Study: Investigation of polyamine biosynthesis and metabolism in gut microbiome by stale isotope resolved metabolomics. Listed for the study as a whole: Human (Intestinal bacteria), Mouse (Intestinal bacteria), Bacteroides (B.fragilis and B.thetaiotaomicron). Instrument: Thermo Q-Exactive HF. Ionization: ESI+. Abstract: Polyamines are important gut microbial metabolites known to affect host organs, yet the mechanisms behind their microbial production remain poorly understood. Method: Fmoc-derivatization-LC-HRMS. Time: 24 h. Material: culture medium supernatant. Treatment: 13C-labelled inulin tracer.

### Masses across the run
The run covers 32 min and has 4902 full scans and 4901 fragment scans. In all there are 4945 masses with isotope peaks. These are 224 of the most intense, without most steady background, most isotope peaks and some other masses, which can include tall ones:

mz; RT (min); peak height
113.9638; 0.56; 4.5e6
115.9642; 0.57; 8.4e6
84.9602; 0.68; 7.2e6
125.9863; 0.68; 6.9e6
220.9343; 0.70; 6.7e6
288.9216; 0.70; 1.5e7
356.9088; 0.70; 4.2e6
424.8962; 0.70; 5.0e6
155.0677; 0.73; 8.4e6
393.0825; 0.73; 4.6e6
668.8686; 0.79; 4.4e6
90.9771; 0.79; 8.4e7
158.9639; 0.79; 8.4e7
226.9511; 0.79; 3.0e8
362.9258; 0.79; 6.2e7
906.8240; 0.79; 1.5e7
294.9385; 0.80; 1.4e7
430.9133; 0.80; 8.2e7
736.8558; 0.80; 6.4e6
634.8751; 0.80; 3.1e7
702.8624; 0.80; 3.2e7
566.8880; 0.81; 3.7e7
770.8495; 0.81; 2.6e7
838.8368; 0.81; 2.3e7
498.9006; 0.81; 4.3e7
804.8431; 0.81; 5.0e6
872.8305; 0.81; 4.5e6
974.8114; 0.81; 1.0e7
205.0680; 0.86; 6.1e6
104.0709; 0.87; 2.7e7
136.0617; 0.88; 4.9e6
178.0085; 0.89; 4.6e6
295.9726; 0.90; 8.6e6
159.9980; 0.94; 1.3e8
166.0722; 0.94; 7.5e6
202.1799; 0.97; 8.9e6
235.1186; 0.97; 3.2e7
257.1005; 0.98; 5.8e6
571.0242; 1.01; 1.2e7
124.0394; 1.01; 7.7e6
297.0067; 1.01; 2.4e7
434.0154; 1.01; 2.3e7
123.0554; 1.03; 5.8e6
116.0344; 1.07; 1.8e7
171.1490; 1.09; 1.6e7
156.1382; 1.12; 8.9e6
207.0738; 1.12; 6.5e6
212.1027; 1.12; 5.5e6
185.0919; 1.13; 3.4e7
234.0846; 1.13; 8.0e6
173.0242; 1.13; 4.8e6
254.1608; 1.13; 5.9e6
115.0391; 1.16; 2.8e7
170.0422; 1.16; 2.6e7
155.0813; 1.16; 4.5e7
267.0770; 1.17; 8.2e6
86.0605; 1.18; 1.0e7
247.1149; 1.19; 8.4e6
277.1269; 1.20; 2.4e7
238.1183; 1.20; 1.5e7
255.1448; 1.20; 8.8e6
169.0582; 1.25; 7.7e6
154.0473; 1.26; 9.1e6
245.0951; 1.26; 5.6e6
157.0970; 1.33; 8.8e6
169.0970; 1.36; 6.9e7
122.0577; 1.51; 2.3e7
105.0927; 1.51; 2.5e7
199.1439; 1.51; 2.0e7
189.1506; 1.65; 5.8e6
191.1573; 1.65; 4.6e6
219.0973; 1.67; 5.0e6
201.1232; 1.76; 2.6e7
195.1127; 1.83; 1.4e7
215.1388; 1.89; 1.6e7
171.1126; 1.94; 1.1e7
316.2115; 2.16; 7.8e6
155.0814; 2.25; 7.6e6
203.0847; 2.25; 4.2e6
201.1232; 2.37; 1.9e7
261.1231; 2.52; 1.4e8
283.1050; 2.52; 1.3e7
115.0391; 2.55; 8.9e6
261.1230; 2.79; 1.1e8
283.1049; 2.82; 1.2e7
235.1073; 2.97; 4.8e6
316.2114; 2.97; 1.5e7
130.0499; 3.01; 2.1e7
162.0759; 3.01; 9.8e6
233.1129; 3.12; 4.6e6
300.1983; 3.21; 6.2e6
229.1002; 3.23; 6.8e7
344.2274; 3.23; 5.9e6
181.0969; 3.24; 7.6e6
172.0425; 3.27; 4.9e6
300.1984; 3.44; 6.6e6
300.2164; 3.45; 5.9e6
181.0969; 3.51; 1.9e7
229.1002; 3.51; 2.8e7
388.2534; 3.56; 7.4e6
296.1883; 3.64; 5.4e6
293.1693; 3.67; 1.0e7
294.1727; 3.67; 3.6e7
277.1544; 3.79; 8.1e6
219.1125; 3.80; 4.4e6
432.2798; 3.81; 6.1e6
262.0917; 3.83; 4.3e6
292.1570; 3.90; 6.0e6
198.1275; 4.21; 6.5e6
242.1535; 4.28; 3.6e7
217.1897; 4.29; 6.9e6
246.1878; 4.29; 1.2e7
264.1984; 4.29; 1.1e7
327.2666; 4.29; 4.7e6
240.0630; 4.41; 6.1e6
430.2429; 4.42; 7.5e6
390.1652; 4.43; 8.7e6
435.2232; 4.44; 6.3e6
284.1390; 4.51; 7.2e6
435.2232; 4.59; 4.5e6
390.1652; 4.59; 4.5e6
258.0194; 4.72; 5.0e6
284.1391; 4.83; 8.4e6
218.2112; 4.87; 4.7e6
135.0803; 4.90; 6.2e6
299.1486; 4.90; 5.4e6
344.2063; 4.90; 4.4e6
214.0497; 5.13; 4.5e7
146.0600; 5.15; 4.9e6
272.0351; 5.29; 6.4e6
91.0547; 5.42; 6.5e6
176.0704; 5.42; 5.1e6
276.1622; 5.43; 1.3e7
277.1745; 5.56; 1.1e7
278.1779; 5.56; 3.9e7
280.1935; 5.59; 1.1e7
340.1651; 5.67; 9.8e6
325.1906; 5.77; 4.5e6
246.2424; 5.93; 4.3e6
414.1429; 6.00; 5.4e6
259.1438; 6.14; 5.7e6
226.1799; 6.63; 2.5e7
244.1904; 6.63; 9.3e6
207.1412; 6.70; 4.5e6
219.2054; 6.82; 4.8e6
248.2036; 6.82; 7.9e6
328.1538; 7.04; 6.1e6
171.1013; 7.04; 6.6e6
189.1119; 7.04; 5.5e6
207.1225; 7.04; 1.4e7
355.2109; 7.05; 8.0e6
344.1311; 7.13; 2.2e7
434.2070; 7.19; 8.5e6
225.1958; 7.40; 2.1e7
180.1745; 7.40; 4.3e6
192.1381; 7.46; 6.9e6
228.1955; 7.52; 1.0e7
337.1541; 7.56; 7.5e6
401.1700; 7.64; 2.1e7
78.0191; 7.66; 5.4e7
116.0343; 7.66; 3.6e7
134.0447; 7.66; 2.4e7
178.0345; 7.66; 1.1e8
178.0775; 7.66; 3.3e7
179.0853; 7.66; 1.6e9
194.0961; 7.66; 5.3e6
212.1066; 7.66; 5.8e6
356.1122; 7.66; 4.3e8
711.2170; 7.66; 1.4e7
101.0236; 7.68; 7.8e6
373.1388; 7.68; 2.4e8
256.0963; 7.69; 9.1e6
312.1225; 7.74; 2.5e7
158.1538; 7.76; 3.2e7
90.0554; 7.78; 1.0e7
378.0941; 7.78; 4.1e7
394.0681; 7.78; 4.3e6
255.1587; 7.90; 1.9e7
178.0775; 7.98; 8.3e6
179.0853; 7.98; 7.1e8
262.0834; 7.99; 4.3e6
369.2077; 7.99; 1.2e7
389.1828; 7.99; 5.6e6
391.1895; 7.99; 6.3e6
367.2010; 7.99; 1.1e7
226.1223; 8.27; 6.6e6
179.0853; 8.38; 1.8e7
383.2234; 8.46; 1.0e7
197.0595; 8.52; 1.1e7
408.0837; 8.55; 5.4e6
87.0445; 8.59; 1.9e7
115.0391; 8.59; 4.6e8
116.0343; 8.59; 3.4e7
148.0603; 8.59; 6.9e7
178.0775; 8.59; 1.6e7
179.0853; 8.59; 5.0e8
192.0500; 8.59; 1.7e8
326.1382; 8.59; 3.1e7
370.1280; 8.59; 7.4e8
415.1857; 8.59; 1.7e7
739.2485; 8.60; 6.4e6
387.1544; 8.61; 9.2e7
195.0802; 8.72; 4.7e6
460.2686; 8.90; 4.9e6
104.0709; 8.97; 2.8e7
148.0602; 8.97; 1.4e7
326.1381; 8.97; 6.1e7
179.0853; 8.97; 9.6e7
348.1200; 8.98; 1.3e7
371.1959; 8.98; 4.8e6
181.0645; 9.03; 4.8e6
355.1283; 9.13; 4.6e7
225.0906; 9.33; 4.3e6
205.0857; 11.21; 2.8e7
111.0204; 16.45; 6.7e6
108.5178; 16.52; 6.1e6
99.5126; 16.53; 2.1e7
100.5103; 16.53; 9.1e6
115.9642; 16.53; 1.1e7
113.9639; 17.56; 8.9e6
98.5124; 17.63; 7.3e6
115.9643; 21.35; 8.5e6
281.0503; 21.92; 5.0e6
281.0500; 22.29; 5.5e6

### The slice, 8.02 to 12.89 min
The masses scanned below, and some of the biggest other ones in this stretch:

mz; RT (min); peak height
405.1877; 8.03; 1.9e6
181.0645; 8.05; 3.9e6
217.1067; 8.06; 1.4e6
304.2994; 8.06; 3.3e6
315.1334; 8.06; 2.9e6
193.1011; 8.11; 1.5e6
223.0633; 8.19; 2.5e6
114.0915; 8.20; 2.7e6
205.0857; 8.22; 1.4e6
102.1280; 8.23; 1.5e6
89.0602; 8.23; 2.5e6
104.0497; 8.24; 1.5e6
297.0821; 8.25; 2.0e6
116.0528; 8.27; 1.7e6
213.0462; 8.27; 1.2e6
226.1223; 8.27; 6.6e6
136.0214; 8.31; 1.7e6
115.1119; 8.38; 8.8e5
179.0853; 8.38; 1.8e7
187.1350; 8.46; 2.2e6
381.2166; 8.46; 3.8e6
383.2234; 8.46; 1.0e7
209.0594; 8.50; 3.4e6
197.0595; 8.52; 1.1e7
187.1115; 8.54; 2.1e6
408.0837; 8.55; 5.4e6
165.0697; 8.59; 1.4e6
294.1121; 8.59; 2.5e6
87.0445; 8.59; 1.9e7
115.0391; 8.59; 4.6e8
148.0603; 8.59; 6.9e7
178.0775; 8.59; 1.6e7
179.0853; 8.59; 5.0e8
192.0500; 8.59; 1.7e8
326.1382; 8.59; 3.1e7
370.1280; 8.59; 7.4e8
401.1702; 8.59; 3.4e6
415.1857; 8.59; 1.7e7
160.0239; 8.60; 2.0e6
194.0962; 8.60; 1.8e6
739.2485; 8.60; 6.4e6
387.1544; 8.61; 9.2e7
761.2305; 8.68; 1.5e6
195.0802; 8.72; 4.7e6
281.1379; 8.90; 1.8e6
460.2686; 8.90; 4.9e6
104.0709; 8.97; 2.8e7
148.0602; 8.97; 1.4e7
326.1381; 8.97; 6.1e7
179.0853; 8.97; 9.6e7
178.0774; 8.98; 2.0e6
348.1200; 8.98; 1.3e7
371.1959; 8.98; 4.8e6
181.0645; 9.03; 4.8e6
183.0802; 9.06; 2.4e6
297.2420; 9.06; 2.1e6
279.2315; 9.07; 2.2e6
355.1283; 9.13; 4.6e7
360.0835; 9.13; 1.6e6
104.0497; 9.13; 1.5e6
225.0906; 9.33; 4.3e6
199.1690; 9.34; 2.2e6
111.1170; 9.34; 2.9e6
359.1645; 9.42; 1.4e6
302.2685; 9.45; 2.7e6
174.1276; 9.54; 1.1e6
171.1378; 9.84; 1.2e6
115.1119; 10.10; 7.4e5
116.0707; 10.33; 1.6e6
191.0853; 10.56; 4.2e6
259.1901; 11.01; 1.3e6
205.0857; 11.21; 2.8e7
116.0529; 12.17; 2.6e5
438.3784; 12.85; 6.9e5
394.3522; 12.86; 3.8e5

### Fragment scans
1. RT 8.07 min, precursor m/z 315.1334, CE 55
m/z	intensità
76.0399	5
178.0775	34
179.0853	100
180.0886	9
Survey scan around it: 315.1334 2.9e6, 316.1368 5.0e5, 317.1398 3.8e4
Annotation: Ion C17H19N2O4+, likely [M+NH4]+ of C17H15NO4; structure open. (p = 0.86).
Possible structures for C17H15NO4 [M+NH4]+ (probability): 0.47 2-(9H-fluoren-9-ylmethoxycarbonylamino)acetic acid, O=C(O)CNC(=O)OCC1c2ccccc2-c2ccccc21 | 0.03 9H-fluoren-9-ylmethyl 1,3,2-dioxazolidine-2-carboxylate, O=C(OCC1c2ccccc2-c2ccccc21)N1OCCO1 | 0.50 something else
Peak formulas, by exact mass: 76.0399 = C2H6NO2+ | 178.0775 = C14H10+• | 179.0853 = C14H11+ (C3H8N2O4 lost)

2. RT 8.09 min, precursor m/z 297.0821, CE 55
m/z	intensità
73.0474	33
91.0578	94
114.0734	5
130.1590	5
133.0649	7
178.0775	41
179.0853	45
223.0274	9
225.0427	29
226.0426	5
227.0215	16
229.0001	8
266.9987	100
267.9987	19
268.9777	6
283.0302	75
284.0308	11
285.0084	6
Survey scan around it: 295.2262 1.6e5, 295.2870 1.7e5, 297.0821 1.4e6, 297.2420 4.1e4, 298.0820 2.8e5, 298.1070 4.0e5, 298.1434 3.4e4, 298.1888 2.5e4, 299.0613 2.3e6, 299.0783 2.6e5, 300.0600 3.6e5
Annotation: Likely siloxane background ion. (p = 0.95)

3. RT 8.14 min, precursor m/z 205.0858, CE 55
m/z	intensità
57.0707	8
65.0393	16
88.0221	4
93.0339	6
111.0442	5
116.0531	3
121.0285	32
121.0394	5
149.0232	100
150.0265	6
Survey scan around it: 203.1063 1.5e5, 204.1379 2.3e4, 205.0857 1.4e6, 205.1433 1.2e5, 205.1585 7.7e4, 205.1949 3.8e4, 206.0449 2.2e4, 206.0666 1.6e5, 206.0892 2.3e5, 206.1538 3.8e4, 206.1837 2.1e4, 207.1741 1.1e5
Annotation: Likely Monobutyl phthalate, CCCCOC(=O)c1ccccc1C(=O)O or a close isomer (C12H14O4, [M+H-H2O]+). (p = 0.87). Likely class: Benzene and substituted derivatives.
Possible structures for C12H14O4 [M+H-H2O]+ (probability): 0.35 Monobutyl phthalate, CCCCOC(=O)c1ccccc1C(=O)O | 0.65 something else
Peak formulas, by exact mass: 57.0707 = C4H9+ (C8H4O3 lost) | 65.0393 = C5H5+ (C7H8O3 lost) | 93.0339 = C6H5O+ (C6H8O2 lost) | 111.0442 = C6H7O2+ (C6H6O lost) | 121.0285 = C7H5O2+ (C5H8O lost) | 149.0232 = C8H5O3+ (C4H8 lost)

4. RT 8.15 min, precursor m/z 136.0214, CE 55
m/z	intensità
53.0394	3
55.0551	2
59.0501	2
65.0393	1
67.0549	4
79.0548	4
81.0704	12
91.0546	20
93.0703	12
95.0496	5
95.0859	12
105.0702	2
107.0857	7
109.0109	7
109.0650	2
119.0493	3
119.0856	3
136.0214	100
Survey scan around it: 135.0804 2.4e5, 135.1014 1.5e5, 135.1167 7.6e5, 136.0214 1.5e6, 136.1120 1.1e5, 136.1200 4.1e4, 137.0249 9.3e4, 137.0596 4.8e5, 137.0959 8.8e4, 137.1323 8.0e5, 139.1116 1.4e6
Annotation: Best ion formula, uncertain: C7H6NS+.

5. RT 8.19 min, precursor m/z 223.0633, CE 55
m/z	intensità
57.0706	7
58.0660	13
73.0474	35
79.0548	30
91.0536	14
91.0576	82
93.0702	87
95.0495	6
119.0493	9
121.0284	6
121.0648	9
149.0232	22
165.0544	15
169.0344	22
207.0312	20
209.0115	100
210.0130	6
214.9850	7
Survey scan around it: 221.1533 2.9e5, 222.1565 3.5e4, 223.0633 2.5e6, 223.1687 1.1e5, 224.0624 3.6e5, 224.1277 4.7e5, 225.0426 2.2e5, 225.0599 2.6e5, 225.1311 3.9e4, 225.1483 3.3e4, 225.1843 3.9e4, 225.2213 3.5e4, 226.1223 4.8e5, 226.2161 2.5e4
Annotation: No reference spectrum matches. No formula scored well. Low-mass fragments fit 121.0648 C8H9O+, 95.0495 C6H7O+, 93.0702 C7H9+, 79.0548 C6H7+.

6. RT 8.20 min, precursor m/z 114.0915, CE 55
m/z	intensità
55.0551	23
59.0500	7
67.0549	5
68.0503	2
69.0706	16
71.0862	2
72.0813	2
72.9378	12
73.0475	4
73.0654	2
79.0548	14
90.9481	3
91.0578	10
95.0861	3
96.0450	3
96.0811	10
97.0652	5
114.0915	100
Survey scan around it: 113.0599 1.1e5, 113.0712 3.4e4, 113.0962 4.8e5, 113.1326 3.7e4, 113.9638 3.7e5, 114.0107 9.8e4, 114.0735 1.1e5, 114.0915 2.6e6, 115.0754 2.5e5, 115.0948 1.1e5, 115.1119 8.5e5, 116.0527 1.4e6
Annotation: Ion C6H12NO+, likely [M+H]+ of C6H11NO; structure open. (p = 0.84).
Possible structures for C6H11NO [M+H]+ (probability): 0.42 Caprolactam, OC1=NCCCCC1 | 0.58 something else
Peak formulas, by exact mass: 55.0551 = C4H7+ (C2H5NO lost) | 59.0500 = C3H7O+ (C3H5N lost) | 67.0549 = C5H7+ (CH5NO lost) | 68.0503 = C4H6N+ (C2H6O lost) | 69.0706 = C5H9+ (CH3NO lost) | 71.0862 = C5H11+ (HNCO lost) | 72.0813 = C4H10N+ (C2H2O lost) | 73.0654 = C4H9O+ (C2H3N lost) | 79.0548 = C6H7+ (H2O + NH3 lost) | 96.0811 = C6H10N+ (H2O lost) | 97.0652 = C6H9O+ (NH3 lost) | 114.0915 = C6H12NO+ precursor

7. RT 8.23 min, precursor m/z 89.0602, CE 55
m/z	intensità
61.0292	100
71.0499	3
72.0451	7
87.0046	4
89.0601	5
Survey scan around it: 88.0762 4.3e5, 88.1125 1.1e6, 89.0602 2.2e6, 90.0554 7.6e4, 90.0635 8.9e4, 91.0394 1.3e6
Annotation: Ion C4H9O2+, likely [M+H]+ of C4H8O2; structure open. (p = 0.73).
Possible structures for C4H8O2 [M+H]+ (probability): 0.24 Ethyl acetate, CCOC(C)=O | 0.05 2-methyloxetan-2-ol, CC1(O)CCO1 | 0.04 2-methoxy-3-methyloxirane, COC1OC1C | 0.67 something else
Peak formulas, by exact mass: 61.0292 = C2H5O2+ (C2H4 lost) | 89.0601 = C4H9O2+ precursor

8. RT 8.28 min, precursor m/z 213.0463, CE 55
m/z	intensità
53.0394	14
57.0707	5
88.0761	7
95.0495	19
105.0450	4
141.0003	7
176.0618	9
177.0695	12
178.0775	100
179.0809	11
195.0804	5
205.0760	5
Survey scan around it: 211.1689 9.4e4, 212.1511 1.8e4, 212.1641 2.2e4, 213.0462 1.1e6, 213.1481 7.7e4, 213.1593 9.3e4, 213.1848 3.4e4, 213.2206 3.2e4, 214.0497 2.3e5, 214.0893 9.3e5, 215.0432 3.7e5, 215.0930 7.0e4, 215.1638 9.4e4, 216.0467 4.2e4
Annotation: Best ion formula, uncertain: C14H10Cl+. (p = 0.62).
Peak formulas, by exact mass: 53.0394 = C4H5+ (C10H5Cl lost) | 177.0695 = C14H9+ (HCl lost) | 178.0775 = C14H10+•

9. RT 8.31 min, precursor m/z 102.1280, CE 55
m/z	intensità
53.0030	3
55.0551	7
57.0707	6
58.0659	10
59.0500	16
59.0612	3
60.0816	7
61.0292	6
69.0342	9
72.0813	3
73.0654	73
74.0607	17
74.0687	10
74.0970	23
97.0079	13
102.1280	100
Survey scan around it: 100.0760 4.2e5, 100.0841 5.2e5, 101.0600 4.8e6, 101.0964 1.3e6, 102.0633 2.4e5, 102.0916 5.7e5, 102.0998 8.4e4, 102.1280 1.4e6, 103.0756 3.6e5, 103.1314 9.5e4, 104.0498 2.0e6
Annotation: Best ion formula, uncertain: C6H16N+.

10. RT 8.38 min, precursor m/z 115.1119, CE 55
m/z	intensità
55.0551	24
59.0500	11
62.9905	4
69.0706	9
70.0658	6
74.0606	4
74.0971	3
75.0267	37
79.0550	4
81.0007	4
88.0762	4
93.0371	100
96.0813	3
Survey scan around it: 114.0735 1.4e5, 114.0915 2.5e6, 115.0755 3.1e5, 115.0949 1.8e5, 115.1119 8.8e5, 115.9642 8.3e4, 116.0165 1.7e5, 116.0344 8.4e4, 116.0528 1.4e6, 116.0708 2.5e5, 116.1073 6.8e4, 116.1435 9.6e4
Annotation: Ion C7H15O+, likely [M+H]+ of C7H14O; structure open. Some main peaks are unassigned, so the spectrum may be mixed.

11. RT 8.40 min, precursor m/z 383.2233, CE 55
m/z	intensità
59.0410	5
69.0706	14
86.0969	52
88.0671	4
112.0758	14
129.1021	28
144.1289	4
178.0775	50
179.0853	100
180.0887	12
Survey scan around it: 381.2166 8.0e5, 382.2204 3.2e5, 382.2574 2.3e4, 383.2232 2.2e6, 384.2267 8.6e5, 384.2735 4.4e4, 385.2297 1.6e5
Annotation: Best ion formula, uncertain: C23H29N2O3+. The selected precursor is its M+2 isotope peak. (p = 0.66)

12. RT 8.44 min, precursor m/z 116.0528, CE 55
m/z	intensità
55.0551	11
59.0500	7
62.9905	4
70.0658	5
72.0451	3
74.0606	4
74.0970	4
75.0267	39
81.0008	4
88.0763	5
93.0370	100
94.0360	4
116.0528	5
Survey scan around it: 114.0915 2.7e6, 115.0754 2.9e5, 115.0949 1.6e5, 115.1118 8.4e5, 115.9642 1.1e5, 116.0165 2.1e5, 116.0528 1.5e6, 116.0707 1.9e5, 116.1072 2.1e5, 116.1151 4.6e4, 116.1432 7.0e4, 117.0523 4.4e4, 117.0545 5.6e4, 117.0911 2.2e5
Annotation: Probably not a sample metabolite as such: aluminium adduct ion, AlC3H9N2O+. (p = 0.74)

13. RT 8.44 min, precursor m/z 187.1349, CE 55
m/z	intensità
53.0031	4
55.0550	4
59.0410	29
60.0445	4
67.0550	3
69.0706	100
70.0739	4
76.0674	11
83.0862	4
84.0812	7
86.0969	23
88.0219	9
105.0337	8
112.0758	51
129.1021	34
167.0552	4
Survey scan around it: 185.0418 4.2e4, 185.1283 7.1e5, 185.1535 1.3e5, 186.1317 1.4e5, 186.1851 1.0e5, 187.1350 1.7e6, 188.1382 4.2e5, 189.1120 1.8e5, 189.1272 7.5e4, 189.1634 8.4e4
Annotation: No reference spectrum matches. No formula scored well.

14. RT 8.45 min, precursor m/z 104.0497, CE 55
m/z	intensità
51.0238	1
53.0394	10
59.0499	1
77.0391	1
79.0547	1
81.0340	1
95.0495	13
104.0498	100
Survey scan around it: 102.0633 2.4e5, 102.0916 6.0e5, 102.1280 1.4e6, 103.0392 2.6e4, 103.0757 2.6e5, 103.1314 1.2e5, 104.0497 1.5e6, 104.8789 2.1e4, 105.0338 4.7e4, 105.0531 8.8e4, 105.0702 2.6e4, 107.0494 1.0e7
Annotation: Ion formula C7H6N+; adduct and structure open.

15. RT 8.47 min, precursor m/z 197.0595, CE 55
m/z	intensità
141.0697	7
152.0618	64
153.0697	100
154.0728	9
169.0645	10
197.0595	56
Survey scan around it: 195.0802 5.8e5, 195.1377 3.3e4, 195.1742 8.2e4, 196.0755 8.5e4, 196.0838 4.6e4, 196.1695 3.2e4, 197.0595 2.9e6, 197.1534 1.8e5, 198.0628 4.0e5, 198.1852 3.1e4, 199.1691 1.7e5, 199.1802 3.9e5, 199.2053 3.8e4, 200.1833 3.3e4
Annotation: Tentatively 6H-benzo[c]chromen-6-one, O=c1oc2ccccc2c2ccccc12 (C13H8O2, [M+H]+). (p = 0.59).
Possible structures for C13H8O2 [M+H]+ (probability): 0.59 6H-benzo[c]chromen-6-one, O=c1oc2ccccc2c2ccccc12 | 0.06 C=c1oc(=O)c2cccc3cccc1c32 | 0.35 something else
Peak formulas, by exact mass: 141.0697 = C11H9+ (C2O2 lost) | 152.0618 = C12H8+• | 153.0697 = C12H9+ (CO2 lost) | 169.0645 = C12H9O+ (CO lost) | 197.0595 = C13H9O2+ precursor

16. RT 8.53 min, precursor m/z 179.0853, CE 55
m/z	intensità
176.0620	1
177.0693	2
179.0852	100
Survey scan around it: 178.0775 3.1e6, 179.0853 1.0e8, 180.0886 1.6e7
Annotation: Ion formula C14H11+; adduct and structure open.

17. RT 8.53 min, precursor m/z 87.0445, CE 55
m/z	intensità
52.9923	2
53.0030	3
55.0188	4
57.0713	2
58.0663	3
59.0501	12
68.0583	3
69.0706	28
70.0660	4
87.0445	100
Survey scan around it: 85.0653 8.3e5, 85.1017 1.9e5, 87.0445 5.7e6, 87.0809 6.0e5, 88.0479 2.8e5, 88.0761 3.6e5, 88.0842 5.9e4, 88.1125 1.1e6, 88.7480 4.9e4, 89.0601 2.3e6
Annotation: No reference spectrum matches. No formula scored well. Losses from the precursor: CO to 59.0501, CH4O to 55.0188.

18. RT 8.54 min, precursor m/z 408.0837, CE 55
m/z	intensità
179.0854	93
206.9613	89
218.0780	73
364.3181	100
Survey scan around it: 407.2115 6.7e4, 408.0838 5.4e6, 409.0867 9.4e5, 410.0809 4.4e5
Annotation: Best ion formula, uncertain: C20H19KNO6+. Another ion of the same compound would help confirm this. Some main peaks are unassigned, so the spectrum may be mixed.

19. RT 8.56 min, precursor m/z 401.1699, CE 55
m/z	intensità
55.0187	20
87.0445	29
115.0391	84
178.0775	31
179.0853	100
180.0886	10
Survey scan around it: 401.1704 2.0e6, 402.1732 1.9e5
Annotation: Best ion formula, uncertain: C21H25N2O6+. (p = 0.60).
Peak formulas, by exact mass: 55.0187 = C3H3O+ | 87.0445 = C4H7O2+ | 115.0391 = C5H7O3+ | 178.0775 = C14H10+• | 179.0853 = C14H11+

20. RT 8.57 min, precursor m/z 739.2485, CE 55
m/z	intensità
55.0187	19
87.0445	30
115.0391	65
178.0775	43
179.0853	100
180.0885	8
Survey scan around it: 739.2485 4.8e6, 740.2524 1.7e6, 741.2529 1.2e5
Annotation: Appears at about the same time as scan 18, and the two masses fit one molecule, C20H19NO6, as [M+K]+ there and [2M+H]+ here. So this ion is probably C40H39N2O12+.
Possible structures for C20H19NO6 [2M+H]+ (probability): 0.19 COC(=O)CCC(=O)ONC(=O)OCC1c2ccccc2-c2ccccc21 (in silico) | 0.81 something else
Peak formulas, by exact mass: 55.0187 = C3H3O+ | 87.0445 = C4H7O2+ | 115.0391 = C5H7O3+ | 178.0775 = C14H10+• | 179.0853 = C14H11+

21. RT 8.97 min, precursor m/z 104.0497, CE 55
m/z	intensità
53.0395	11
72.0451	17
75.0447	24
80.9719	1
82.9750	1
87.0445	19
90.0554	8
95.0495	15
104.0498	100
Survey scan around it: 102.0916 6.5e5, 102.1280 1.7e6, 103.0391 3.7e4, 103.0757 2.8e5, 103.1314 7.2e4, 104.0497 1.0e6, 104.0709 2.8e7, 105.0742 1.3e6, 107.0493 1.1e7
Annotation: Ion formula C7H6N+; adduct and structure open. A better scan would help confirm this. The spectrum may be mixed.

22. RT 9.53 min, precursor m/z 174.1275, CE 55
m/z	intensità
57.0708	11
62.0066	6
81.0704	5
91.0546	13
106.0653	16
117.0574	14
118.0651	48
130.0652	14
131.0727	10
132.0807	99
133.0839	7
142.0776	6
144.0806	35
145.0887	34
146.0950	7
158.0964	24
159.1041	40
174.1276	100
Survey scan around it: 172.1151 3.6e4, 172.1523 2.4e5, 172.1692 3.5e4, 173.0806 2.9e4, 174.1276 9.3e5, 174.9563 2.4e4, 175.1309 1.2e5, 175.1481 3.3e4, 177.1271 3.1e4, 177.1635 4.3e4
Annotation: Likely 2,2,4-Trimethyl-1,2-dihydroquinoline, CC1=CC(C)(C)Nc2ccccc21 (C12H15N, [M+H]+). (p = 0.86).
Possible structures for C12H15N [M+H]+ (probability): 0.86 2,2,4-Trimethyl-1,2-dihydroquinoline, CC1=CC(C)(C)Nc2ccccc21 | 0.14 something else
Peak formulas, by exact mass: 57.0708 = C4H9+ (C8H7N lost) | 81.0704 = C6H9+ (C6H7N lost) | 91.0546 = C7H7+ (C5H9N lost) | 106.0653 = C7H8N+ (C5H8 lost) | 117.0574 = C8H7N+• | 118.0651 = C8H8N+ (C4H8 lost) | 130.0652 = C9H8N+ (C3H8 lost) | 131.0727 = C9H9N+• | 132.0807 = C9H10N+ (C3H6 lost) | 144.0806 = C10H10N+ (C2H6 lost) | 145.0887 = C10H11N+• | 158.0964 = C11H12N+ (CH4 lost) | 159.1041 = C11H13N+• | 174.1276 = C12H16N+ precursor

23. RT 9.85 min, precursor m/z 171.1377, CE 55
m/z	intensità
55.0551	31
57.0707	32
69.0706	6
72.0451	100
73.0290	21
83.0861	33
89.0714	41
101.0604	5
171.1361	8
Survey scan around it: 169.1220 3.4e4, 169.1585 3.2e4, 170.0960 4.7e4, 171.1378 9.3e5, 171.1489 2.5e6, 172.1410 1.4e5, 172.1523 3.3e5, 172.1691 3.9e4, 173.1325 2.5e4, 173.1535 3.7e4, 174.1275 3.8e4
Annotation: Ion C10H19O2+, likely [M+H]+ of C10H18O2; structure open. Some main peaks are unassigned, so the spectrum may be mixed. The spectrum may be mixed.

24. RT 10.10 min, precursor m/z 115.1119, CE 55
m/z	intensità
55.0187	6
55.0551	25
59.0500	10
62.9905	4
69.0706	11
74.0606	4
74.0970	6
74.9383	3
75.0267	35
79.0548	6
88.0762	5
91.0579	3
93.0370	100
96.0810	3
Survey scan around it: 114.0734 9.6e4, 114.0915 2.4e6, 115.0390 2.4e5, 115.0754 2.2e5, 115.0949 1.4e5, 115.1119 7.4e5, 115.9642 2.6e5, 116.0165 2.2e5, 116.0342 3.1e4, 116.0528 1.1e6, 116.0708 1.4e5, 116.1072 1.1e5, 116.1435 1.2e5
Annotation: Ion C7H15O+, likely [M+H]+ of C7H14O; structure open. Some main peaks are unassigned, so the spectrum may be mixed.

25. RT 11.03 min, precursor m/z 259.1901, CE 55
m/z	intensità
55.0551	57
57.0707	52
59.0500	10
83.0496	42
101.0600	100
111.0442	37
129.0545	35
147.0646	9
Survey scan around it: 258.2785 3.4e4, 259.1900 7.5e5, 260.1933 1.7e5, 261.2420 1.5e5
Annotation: Likely Mono(2-ethylhexyl) adipate, CCCCC(CC)COC(=O)CCCCC(=O)O or a close isomer (C14H26O4, [M+H]+). (p = 0.80).
Possible structures for C14H26O4 [M+H]+ (probability): 0.39 Mono(2-ethylhexyl) adipate, CCCCC(CC)COC(=O)CCCCC(=O)O | 0.04 Diisobutyl adipate, CC(C)COC(=O)CCCCC(=O)OCC(C)C | 0.57 something else
Peak formulas, by exact mass: 55.0551 = C4H7+ | 57.0707 = C4H9+ | 59.0500 = C3H7O+ | 83.0496 = C5H7O+ (C9H20O3 lost) | 101.0600 = C5H9O2+ (C9H18O2 lost) | 111.0442 = C6H7O2+ | 129.0545 = C6H9O3+ (C8H18O lost) | 147.0646 = C6H11O4+ (C8H16 lost)

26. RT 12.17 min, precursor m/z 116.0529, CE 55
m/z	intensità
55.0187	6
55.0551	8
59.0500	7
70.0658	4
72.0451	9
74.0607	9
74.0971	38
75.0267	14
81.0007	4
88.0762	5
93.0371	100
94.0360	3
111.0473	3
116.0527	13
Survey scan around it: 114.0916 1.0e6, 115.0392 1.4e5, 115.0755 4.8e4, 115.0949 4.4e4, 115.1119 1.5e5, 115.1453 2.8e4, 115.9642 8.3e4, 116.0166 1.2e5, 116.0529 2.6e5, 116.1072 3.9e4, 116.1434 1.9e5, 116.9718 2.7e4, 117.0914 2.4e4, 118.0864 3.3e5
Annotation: Best ion formula, uncertain: C5H10NS+. Some main peaks are unassigned, so the spectrum may be mixed. The spectrum may be mixed.

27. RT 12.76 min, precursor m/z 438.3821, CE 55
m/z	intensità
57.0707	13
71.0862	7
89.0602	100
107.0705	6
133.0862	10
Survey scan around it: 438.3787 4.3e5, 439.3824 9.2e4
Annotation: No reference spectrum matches. No formula scored well. Low-mass fragments fit 133.0862 C6H13O3+, 107.0705 C4H11O3+, 89.0602 C4H9O2+. Often a marker: 89.0602 (polyethylene glycol unit); isomers are possible.

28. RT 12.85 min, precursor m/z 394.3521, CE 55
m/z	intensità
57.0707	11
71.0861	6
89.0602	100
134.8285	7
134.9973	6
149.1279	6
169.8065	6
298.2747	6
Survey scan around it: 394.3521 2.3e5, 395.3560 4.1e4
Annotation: Best ion formula, uncertain: C21H48NO5+. (p = 0.59).
Possible structures for C21H44O5 [M+NH4]+ (probability): 0.11 2-[2-[2-(2-tridecoxyethoxy)ethoxy]ethoxy]ethanol, CCCCCCCCCCCCCOCCOCCOCCOCCO | 0.89 something else
Peak formulas, by exact mass: 57.0707 = C4H9+ | 71.0861 = C5H11+ | 298.2747 = C18H36NO2+

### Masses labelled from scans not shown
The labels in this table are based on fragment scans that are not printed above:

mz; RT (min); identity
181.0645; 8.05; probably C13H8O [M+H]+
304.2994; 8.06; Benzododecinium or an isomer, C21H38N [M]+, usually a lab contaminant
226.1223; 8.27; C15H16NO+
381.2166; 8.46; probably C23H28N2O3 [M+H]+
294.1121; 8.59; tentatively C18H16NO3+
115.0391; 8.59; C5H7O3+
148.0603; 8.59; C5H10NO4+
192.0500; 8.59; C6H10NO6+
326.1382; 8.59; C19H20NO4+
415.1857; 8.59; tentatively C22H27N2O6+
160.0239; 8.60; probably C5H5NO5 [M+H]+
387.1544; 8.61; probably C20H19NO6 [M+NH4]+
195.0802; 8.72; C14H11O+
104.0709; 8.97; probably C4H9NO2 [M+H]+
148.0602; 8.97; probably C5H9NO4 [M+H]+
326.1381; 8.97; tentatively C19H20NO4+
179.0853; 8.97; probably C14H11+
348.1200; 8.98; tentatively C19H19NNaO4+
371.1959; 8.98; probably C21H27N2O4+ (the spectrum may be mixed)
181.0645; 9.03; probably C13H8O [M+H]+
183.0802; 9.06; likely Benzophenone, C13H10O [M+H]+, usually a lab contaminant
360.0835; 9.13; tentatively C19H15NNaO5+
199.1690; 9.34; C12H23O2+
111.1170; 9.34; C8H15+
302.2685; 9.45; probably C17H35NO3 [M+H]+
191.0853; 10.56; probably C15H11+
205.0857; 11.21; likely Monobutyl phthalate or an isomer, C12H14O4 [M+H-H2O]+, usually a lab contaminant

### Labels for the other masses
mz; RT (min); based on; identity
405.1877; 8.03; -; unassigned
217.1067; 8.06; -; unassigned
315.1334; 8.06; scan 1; probably C17H15NO4 [M+NH4]+
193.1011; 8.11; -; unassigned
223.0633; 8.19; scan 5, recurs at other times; unassigned (perhaps background, or a peak's tail)
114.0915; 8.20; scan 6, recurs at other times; probably C6H11NO [M+H]+ (perhaps background, or a peak's tail)
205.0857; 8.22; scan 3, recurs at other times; likely Monobutyl phthalate or an isomer, C12H14O4 [M+H-H2O]+, usually a lab contaminant (perhaps background, or a peak's tail)
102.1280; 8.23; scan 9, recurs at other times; tentatively C6H16N+ (perhaps background, or a peak's tail)
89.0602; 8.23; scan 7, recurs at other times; probably C4H8O2 [M+H]+ (perhaps background, or a peak's tail)
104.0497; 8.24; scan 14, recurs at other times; probably C7H6N+ (perhaps background, or a peak's tail)
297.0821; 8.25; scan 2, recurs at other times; probably a siloxane background ion (perhaps background, or a peak's tail)
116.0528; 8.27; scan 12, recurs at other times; probably an aluminium adduct ion (perhaps background, or a peak's tail)
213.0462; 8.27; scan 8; tentatively C14H10Cl+
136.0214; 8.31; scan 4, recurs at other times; tentatively C7H6NS+ (perhaps background, or a peak's tail)
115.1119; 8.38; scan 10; probably C7H14O [M+H]+ (the spectrum may be mixed)
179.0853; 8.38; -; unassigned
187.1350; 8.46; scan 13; unassigned
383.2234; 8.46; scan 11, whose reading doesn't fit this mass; unassigned
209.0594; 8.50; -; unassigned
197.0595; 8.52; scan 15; tentatively 6H-benzo[c]chromen-6-one, C13H8O2 [M+H]+
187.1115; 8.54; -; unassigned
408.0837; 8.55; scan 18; tentatively C20H19KNO6+ (the spectrum may be mixed)
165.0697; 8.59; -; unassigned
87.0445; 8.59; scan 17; unassigned
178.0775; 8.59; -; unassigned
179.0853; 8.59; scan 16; probably C14H11+
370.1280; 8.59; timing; probably [M+H]+ of the molecule that gives 387.1544 (C20H19NO6)
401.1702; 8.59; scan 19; tentatively C21H25N2O6+
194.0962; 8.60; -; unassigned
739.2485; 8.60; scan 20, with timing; probably [2M+H]+ of the molecule that gives 387.1544 (C20H19NO6)
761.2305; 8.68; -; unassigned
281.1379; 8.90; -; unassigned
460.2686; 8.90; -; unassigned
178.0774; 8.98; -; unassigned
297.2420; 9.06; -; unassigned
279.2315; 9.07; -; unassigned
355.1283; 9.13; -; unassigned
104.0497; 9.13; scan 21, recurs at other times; probably C7H6N+ (the spectrum may be mixed) (perhaps background, or a peak's tail)
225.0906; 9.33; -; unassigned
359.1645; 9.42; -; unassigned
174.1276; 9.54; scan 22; likely 2,2,4-Trimethyl-1,2-dihydroquinoline, C12H15N [M+H]+, usually a lab contaminant
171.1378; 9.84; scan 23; probably C10H18O2 [M+H]+ (the spectrum may be mixed)
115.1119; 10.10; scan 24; probably C7H14O [M+H]+ (the spectrum may be mixed)
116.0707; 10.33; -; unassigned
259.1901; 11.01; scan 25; likely Mono(2-ethylhexyl) adipate or an isomer, C14H26O4 [M+H]+, usually a lab contaminant
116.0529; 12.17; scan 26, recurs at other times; tentatively C5H10NS+ (the spectrum may be mixed) (perhaps background, or a peak's tail)
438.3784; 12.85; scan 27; unassigned
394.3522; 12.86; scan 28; tentatively C21H48NO5+

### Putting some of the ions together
- At 8.61 min, 3 masses probably come from one molecule, C20H19NO6: 387.1544 [M+NH4]+, 370.1280 [M+H]+ and 739.2485 [2M+H]+.